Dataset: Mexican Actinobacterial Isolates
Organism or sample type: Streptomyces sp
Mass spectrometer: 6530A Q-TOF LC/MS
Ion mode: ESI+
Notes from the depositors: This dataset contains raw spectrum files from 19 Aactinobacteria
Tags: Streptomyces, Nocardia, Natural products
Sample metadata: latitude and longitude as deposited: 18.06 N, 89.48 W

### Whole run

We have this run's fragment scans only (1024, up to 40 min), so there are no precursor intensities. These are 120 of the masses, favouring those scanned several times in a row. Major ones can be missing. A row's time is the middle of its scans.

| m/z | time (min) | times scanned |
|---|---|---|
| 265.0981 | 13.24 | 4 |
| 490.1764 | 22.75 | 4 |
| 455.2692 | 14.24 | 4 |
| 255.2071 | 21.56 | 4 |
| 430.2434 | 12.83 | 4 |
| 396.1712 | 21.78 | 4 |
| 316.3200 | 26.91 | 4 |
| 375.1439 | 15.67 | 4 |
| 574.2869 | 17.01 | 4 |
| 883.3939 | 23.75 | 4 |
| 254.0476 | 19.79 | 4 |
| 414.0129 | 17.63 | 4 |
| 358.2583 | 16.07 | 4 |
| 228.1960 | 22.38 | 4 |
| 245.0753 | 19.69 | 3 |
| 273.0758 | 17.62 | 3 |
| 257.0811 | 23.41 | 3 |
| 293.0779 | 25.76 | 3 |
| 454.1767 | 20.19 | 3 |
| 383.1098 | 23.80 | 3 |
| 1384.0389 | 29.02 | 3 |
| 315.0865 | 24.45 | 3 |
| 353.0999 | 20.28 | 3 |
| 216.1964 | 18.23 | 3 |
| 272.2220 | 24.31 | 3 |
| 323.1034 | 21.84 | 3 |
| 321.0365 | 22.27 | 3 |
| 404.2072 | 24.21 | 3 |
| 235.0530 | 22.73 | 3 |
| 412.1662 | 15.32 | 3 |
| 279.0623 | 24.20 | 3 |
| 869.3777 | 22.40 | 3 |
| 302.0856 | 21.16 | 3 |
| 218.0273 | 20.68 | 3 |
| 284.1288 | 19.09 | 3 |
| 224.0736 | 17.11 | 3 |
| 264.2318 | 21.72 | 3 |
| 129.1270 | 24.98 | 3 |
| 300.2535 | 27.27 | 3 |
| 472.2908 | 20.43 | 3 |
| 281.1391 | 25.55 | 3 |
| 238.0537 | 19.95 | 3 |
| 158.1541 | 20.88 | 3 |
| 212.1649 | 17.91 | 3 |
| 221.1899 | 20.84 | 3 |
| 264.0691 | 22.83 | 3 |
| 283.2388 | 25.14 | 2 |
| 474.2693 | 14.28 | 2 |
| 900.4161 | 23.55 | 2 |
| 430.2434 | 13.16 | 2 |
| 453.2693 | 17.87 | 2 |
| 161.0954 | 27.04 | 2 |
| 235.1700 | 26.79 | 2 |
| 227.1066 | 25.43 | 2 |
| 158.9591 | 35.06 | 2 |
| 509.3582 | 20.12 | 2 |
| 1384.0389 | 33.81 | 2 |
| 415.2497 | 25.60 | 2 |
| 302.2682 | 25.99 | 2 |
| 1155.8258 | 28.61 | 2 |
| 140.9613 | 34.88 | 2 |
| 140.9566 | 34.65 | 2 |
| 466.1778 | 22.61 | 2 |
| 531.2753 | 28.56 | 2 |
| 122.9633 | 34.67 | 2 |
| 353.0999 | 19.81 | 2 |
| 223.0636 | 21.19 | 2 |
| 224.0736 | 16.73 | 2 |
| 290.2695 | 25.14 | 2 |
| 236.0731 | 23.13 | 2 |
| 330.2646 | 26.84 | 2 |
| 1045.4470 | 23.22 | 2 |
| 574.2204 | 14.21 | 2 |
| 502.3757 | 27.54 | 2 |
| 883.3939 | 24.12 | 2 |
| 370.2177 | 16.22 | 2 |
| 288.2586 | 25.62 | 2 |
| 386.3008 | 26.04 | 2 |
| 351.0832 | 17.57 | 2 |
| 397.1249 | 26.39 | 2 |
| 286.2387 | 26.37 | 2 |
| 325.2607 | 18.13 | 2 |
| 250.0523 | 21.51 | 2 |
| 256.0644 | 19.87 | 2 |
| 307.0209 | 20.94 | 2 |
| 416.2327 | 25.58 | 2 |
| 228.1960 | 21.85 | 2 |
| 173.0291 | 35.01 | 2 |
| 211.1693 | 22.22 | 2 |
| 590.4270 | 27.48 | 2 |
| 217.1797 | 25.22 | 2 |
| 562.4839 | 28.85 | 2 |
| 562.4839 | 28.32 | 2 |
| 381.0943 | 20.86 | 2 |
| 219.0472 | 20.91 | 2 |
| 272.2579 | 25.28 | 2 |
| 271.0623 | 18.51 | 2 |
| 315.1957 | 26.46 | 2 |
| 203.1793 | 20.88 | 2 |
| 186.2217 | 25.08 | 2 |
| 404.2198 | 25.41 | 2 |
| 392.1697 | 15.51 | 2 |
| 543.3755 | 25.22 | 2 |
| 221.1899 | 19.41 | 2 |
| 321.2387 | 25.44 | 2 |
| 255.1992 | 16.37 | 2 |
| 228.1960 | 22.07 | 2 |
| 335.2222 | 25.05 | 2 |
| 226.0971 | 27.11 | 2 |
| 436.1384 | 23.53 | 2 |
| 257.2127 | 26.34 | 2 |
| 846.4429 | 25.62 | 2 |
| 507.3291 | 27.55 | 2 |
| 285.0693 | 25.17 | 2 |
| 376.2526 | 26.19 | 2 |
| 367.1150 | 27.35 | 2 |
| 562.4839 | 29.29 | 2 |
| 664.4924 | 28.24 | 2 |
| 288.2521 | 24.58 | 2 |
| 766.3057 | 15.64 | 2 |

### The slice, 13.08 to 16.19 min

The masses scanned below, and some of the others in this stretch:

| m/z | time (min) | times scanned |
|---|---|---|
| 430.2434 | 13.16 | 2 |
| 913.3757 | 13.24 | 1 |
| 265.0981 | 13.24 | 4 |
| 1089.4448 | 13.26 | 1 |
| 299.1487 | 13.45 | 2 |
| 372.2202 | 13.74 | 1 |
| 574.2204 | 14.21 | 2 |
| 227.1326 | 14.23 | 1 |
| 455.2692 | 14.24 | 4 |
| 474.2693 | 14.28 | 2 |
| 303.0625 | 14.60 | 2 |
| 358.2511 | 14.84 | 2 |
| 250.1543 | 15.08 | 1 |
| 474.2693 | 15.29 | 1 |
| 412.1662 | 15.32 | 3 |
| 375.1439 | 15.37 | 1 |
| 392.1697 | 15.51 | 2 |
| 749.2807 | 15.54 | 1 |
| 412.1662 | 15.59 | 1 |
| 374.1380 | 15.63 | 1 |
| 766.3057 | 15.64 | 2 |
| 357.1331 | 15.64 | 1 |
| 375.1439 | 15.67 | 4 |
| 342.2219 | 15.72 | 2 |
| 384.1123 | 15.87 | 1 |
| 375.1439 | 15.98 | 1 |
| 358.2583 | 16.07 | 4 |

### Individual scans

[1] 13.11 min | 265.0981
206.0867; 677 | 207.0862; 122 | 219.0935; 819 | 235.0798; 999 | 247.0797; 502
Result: Best ion formula, uncertain: C16H13N2O2+.

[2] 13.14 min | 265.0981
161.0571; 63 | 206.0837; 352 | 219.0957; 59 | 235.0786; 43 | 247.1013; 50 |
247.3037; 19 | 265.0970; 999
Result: Formula candidates: C15H18ClO2+, score 0.20. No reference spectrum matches.

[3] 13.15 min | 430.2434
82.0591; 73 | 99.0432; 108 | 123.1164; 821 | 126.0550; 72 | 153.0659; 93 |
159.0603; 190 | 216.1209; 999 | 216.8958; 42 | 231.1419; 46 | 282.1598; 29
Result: Likely COC(=O)CCC(=O)OCCN1C(C)(C)CC(OC(=O)CCC(=O)OC)CC1(C)C (C21H35NO8, [M+H]+).
Assigned peaks: 99.0432 C5H7O2+; 123.1164 C9H15+; 126.0550 C6H8NO2+; 216.1209 C10H18NO4+
Possible structures for C21H35NO8 [M+H]+ (probability): COC(=O)CCC(=O)OCCN1C(C)(C)CC(OC(=O)CCC(=O)OC)CC1(C)C (74%); not listed (26%)

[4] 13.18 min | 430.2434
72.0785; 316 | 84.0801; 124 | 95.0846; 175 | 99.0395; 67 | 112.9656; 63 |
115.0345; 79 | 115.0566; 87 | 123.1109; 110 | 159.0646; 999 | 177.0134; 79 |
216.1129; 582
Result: Likely COC(=O)CCC(=O)OCCN1C(C)(C)CC(OC(=O)CCC(=O)OC)CC1(C)C (C21H35NO8, [M+H]+). A better scan would help confirm this.
Assigned peaks: 84.0801 C5H10N+ tetrahydropyridinium (piperidine type); 95.0846 C7H11+; 159.0646 C7H11O4+
Possible structures for C21H35NO8 [M+H]+ (probability): COC(=O)CCC(=O)OCCN1C(C)(C)CC(OC(=O)CCC(=O)OC)CC1(C)C (73%); not listed (27%)

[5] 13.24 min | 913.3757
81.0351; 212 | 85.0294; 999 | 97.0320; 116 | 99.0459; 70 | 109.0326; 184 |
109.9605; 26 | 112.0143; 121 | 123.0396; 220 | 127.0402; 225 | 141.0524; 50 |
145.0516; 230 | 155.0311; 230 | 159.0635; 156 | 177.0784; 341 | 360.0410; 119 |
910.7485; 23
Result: Low-mass fragments fit 85.0294 C4H5O2+, 81.0351 C5H5O+. No confident formula. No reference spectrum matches.

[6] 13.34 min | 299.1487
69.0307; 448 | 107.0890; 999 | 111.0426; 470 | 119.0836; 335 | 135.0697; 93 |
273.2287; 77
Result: The ion is C15H23O6+. A better scan would help confirm this. Much of the strong signal is not assigned to this ion.

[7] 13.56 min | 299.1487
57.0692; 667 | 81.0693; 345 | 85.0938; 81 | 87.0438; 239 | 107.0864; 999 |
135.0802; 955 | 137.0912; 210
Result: Best ion formula, uncertain: C15H23O6+.
Assigned peaks: 57.0692 C4H9+; 81.0693 C6H9+; 87.0438 C4H7O2+; 107.0864 C8H11+; 135.0802 C9H11O+
Possible structures for C15H22O6 [M+H]+ (probability): CC(=O)C1(C)CC2(CC(COCC(C)C)OC2=O)C(=O)O1 (46%); not listed (54%)

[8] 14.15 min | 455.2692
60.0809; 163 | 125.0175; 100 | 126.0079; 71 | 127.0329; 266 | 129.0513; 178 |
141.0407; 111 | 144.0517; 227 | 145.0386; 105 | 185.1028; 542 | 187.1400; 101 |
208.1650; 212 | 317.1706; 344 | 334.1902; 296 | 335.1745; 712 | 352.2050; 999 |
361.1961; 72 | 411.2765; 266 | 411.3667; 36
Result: Neutral losses: CO2 to 411.2765. Low-mass fragments fit 60.0809 C3H10N+. No confident formula. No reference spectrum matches.

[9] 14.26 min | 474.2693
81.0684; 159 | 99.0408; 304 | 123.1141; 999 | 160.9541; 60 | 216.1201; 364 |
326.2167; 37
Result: Formula candidates: C21H41NNaO9+, score 0.10. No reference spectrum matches.

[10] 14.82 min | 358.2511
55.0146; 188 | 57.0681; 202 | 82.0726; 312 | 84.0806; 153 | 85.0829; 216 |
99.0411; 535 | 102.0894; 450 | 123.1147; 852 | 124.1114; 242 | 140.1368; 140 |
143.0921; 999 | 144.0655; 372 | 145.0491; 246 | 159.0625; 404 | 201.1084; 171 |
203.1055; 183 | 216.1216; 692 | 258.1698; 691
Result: Low-mass fragments fit 84.0806 C5H10N+, 57.0681 C4H9+. No confident formula. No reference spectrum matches.

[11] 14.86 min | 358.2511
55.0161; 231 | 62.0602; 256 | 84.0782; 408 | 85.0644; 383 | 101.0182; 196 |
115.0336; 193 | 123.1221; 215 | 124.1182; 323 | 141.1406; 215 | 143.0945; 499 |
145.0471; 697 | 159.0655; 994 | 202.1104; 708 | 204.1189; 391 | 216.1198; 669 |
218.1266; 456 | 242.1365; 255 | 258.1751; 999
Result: Low-mass fragments fit 62.0602 C2H8NO+, 55.0161 C3H3O+. No confident formula. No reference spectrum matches.

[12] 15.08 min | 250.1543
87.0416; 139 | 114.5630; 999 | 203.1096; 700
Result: Best ion formula, uncertain: C13H20N3O2+. Another ion of the same compound would help confirm this. Much of the strong signal is not assigned to this ion.

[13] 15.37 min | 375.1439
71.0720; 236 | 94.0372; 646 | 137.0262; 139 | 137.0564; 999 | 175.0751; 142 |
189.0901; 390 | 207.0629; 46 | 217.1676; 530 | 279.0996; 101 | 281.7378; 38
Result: The ion is C20H23O7+. Much of the strong signal is not assigned to this ion.

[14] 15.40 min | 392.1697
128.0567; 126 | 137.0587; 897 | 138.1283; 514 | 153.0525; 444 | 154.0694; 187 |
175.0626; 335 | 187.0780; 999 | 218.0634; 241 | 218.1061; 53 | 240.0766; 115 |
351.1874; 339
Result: Best ion formula, uncertain: C20H26NO7+.
Assigned peaks: 137.0587 C8H9O2+; 153.0525 C8H9O3+; 154.0694 C4H12NO5+; 218.0634 C8H12NO6+

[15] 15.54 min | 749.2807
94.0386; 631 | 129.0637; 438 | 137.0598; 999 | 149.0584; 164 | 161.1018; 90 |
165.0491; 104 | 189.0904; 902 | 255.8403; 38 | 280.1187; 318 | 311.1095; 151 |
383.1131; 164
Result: Tentatively Nortrachelogenin, COc1cc(CC2COC(=O)C2(O)Cc2ccc(O)c(OC)c2)ccc1O or a related isomer (C20H22O7, [2M+H]+). Another ion of the same compound would help confirm this.
Assigned peaks: 137.0598 C8H9O2+; 149.0584 C9H9O2+; 189.0904 C12H13O2+; 383.1131 C21H19O7+

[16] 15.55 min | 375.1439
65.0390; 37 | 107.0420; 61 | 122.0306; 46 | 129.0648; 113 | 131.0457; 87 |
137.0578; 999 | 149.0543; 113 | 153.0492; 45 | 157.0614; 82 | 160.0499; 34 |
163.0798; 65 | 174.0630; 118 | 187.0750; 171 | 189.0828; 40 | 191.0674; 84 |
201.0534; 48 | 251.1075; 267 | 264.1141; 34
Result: Ion C20H23O7+, likely [M+H]+ of C20H22O7; structure open.
Assigned peaks: 137.0578 C8H9O2+; 187.0750 C12H11O2+; 201.0534 C12H9O3+; 251.1075 C17H15O2+
Possible structures for C20H22O7 [M+H]+ (probability): Nortrachelogenin, COc1cc(CC2COC(=O)C2(O)Cc2ccc(O)c(OC)c2)ccc1O (25%); not listed (75%)

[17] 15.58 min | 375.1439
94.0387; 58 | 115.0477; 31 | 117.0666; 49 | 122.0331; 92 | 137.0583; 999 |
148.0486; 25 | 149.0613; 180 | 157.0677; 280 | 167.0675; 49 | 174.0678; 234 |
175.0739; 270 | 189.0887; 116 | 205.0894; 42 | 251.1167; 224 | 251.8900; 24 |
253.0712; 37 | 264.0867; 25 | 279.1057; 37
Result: Ion C20H23O7+, likely [M+H]+ of C20H22O7; structure open. A better scan would help confirm this.
Assigned peaks: 137.0583 C8H9O2+; 149.0613 C9H9O2+; 175.0739 C11H11O2+; 189.0887 C12H13O2+
Possible structures for C20H22O7 [M+H]+ (probability): Nortrachelogenin, COc1cc(CC2COC(=O)C2(O)Cc2ccc(O)c(OC)c2)ccc1O (23%); not listed (77%)

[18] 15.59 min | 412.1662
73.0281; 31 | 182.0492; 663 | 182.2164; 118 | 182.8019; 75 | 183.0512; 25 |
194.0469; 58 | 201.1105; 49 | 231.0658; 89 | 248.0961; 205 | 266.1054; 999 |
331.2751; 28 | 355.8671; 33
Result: Neutral losses: C6H10O4 to 266.1054. Formula candidates: C23H27NO4P+, score 0.21; C16H30NO9S+, score 0.15. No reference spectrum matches.

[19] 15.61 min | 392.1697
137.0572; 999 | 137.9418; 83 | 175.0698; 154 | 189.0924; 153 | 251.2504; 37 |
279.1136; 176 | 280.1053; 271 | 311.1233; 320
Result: The ion is C20H26NO7+. Much of the strong signal is not assigned to this ion.

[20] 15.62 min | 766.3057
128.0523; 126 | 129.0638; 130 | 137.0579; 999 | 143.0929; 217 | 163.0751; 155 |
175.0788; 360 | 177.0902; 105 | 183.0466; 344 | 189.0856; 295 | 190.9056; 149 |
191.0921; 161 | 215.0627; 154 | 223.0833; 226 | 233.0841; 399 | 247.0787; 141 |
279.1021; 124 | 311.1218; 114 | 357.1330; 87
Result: Comes out with scan 16, and together they fit one molecule, C20H22O7, as [M+H]+ there and [2M+NH4]+ here. Tentatively Nortrachelogenin, COc1cc(CC2COC(=O)C2(O)Cc2ccc(O)c(OC)c2)ccc1O or a related isomer (C20H22O7, [2M+NH4]+). Another ion of the same compound would help confirm this.
Assigned peaks: 137.0579 C8H9O2+; 163.0751 C10H11O2+; 177.0902 C11H13O2+; 191.0921 C8H15O5+; 247.0787 C10H15O7+; 279.1021 C18H15O3+; 357.1330 C20H21O6+

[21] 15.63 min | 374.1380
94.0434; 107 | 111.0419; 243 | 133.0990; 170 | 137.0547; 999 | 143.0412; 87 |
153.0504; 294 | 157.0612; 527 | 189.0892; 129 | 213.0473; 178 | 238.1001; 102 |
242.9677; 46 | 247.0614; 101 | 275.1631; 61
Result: Formula candidates: C15H24N3O6S+, score 0.10. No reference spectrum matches.

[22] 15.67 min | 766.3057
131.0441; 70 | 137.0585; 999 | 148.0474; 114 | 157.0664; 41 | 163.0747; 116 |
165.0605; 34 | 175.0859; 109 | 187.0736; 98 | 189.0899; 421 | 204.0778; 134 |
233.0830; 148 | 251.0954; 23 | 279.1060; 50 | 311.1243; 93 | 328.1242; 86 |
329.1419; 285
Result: Comes out with scan 16, and the two masses fit one molecule, C20H22O7, as [M+H]+ there and [2M+NH4]+ here. Tentatively Nortrachelogenin, COc1cc(CC2COC(=O)C2(O)Cc2ccc(O)c(OC)c2)ccc1O or a related isomer (C20H22O7, [2M+NH4]+). Another ion of the same compound would help confirm this.
Assigned peaks: 137.0585 C8H9O2+; 157.0664 C11H9O+; 163.0747 C10H11O2+; 187.0736 C12H11O2+; 189.0899 C12H13O2+; 279.1060 C11H19O8+; 311.1243 C19H19O4+; 328.1242 C11H22NO10+; 329.1419 C12H25O10+

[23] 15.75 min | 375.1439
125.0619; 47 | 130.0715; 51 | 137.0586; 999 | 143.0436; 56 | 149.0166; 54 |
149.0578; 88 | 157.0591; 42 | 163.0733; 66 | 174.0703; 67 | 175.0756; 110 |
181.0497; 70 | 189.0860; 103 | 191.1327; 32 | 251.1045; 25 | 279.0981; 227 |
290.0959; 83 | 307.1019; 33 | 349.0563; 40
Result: Appears at about the same time as scan 20, and together they fit one molecule, C20H22O7, as [2M+NH4]+ there and [M+H]+ here. Tentatively Nortrachelogenin, COc1cc(CC2COC(=O)C2(O)Cc2ccc(O)c(OC)c2)ccc1O or a related isomer (C20H22O7, [M+H]+). Class: Furanoid lignans.
Assigned peaks: 137.0586 C8H9O2+; 149.0578 C9H9O2+; 163.0733 C10H11O2+; 175.0756 C11H11O2+; 181.0497 C9H9O4+; 279.0981 C18H15O3+
Possible structures for C20H22O7 [M+H]+ (probability): Nortrachelogenin, COc1cc(CC2COC(=O)C2(O)Cc2ccc(O)c(OC)c2)ccc1O (32%); Hydroxymatairesinol, COc1cc(CC2C(=O)OCC2C(O)c2ccc(O)c(OC)c2)ccc1O (7%); COc1cc(CC2(O)CC(c3ccc(O)c(OC)c3)COC2=O)ccc1O (4%); not listed (57%)

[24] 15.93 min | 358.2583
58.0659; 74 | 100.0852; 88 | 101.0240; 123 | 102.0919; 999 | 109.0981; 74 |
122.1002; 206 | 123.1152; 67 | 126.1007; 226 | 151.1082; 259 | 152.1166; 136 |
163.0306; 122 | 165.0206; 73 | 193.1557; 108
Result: Low-mass fragments fit 100.0852 C4H10N3+, 58.0659 C3H8N+. No confident formula. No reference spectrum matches.

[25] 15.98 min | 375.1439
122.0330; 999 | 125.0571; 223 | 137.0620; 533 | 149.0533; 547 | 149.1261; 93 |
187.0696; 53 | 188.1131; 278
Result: The ion is C20H23O7+. A better scan would help confirm this. Much of the strong signal is not assigned to this ion.

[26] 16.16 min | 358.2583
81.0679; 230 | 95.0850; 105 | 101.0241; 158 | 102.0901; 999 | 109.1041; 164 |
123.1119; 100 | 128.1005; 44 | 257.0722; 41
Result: Best ion formula, uncertain: C19H36NO5+.
Assigned peaks: 81.0679 C6H9+; 95.0850 C7H11+; 101.0241 C4H5O3+; 102.0901 C5H12NO+
Possible structures for C19H35NO5 [M+H]+ (probability): CCCCOC(=O)CCC(=O)OC1CC(C)(C)N(CCO)C(C)(C)C1 (in silico) (12%); not listed (88%)

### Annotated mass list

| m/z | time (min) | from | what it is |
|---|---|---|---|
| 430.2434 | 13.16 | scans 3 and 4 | likely COC(=O)CCC(=O)OCCN1C(C)(C)CC(OC(=O)CCC(=O)OC)CC1(C)C, C21H35NO8 [M+H]+, usually a lab contaminant |
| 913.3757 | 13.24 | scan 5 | no label |
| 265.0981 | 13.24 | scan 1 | tentatively C16H13N2O2+ |
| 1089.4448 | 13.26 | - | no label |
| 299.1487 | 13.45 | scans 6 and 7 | probably C15H23O6+ (the spectrum may be mixed) |
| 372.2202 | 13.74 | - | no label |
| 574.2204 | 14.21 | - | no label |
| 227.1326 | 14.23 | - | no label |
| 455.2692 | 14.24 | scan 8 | no label |
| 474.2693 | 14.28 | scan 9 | no label |
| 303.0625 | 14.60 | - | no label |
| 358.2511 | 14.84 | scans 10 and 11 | no label |
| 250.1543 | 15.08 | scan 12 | tentatively C13H20N3O2+ (the spectrum may be mixed) |
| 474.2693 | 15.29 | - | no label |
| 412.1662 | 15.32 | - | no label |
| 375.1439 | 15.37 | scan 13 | probably C20H23O7+ (the spectrum may be mixed) |
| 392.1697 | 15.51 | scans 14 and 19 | tentatively C20H26NO7+ |
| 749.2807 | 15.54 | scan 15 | tentatively Nortrachelogenin or an isomer, C20H22O7 [2M+H]+ |
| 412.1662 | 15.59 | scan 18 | no label |
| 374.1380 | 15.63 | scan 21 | no label |
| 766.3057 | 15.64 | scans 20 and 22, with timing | probably [2M+NH4]+ of the molecule that gives 375.1439 (tentatively Nortrachelogenin or an isomer) |
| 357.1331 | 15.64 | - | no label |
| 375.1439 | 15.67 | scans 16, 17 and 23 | tentatively Nortrachelogenin or an isomer, C20H22O7 [M+H]+ |
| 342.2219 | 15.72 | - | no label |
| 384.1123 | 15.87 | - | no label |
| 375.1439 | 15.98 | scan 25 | probably C20H23O7+ (the spectrum may be mixed) |
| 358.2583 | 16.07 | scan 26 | tentatively C19H36NO5+ |

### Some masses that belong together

- At 15.67 min, 2 masses probably come from one molecule, tentatively Nortrachelogenin or an isomer (C20H22O7): 375.1439 [M+H]+ and 766.3057 [2M+NH4]+.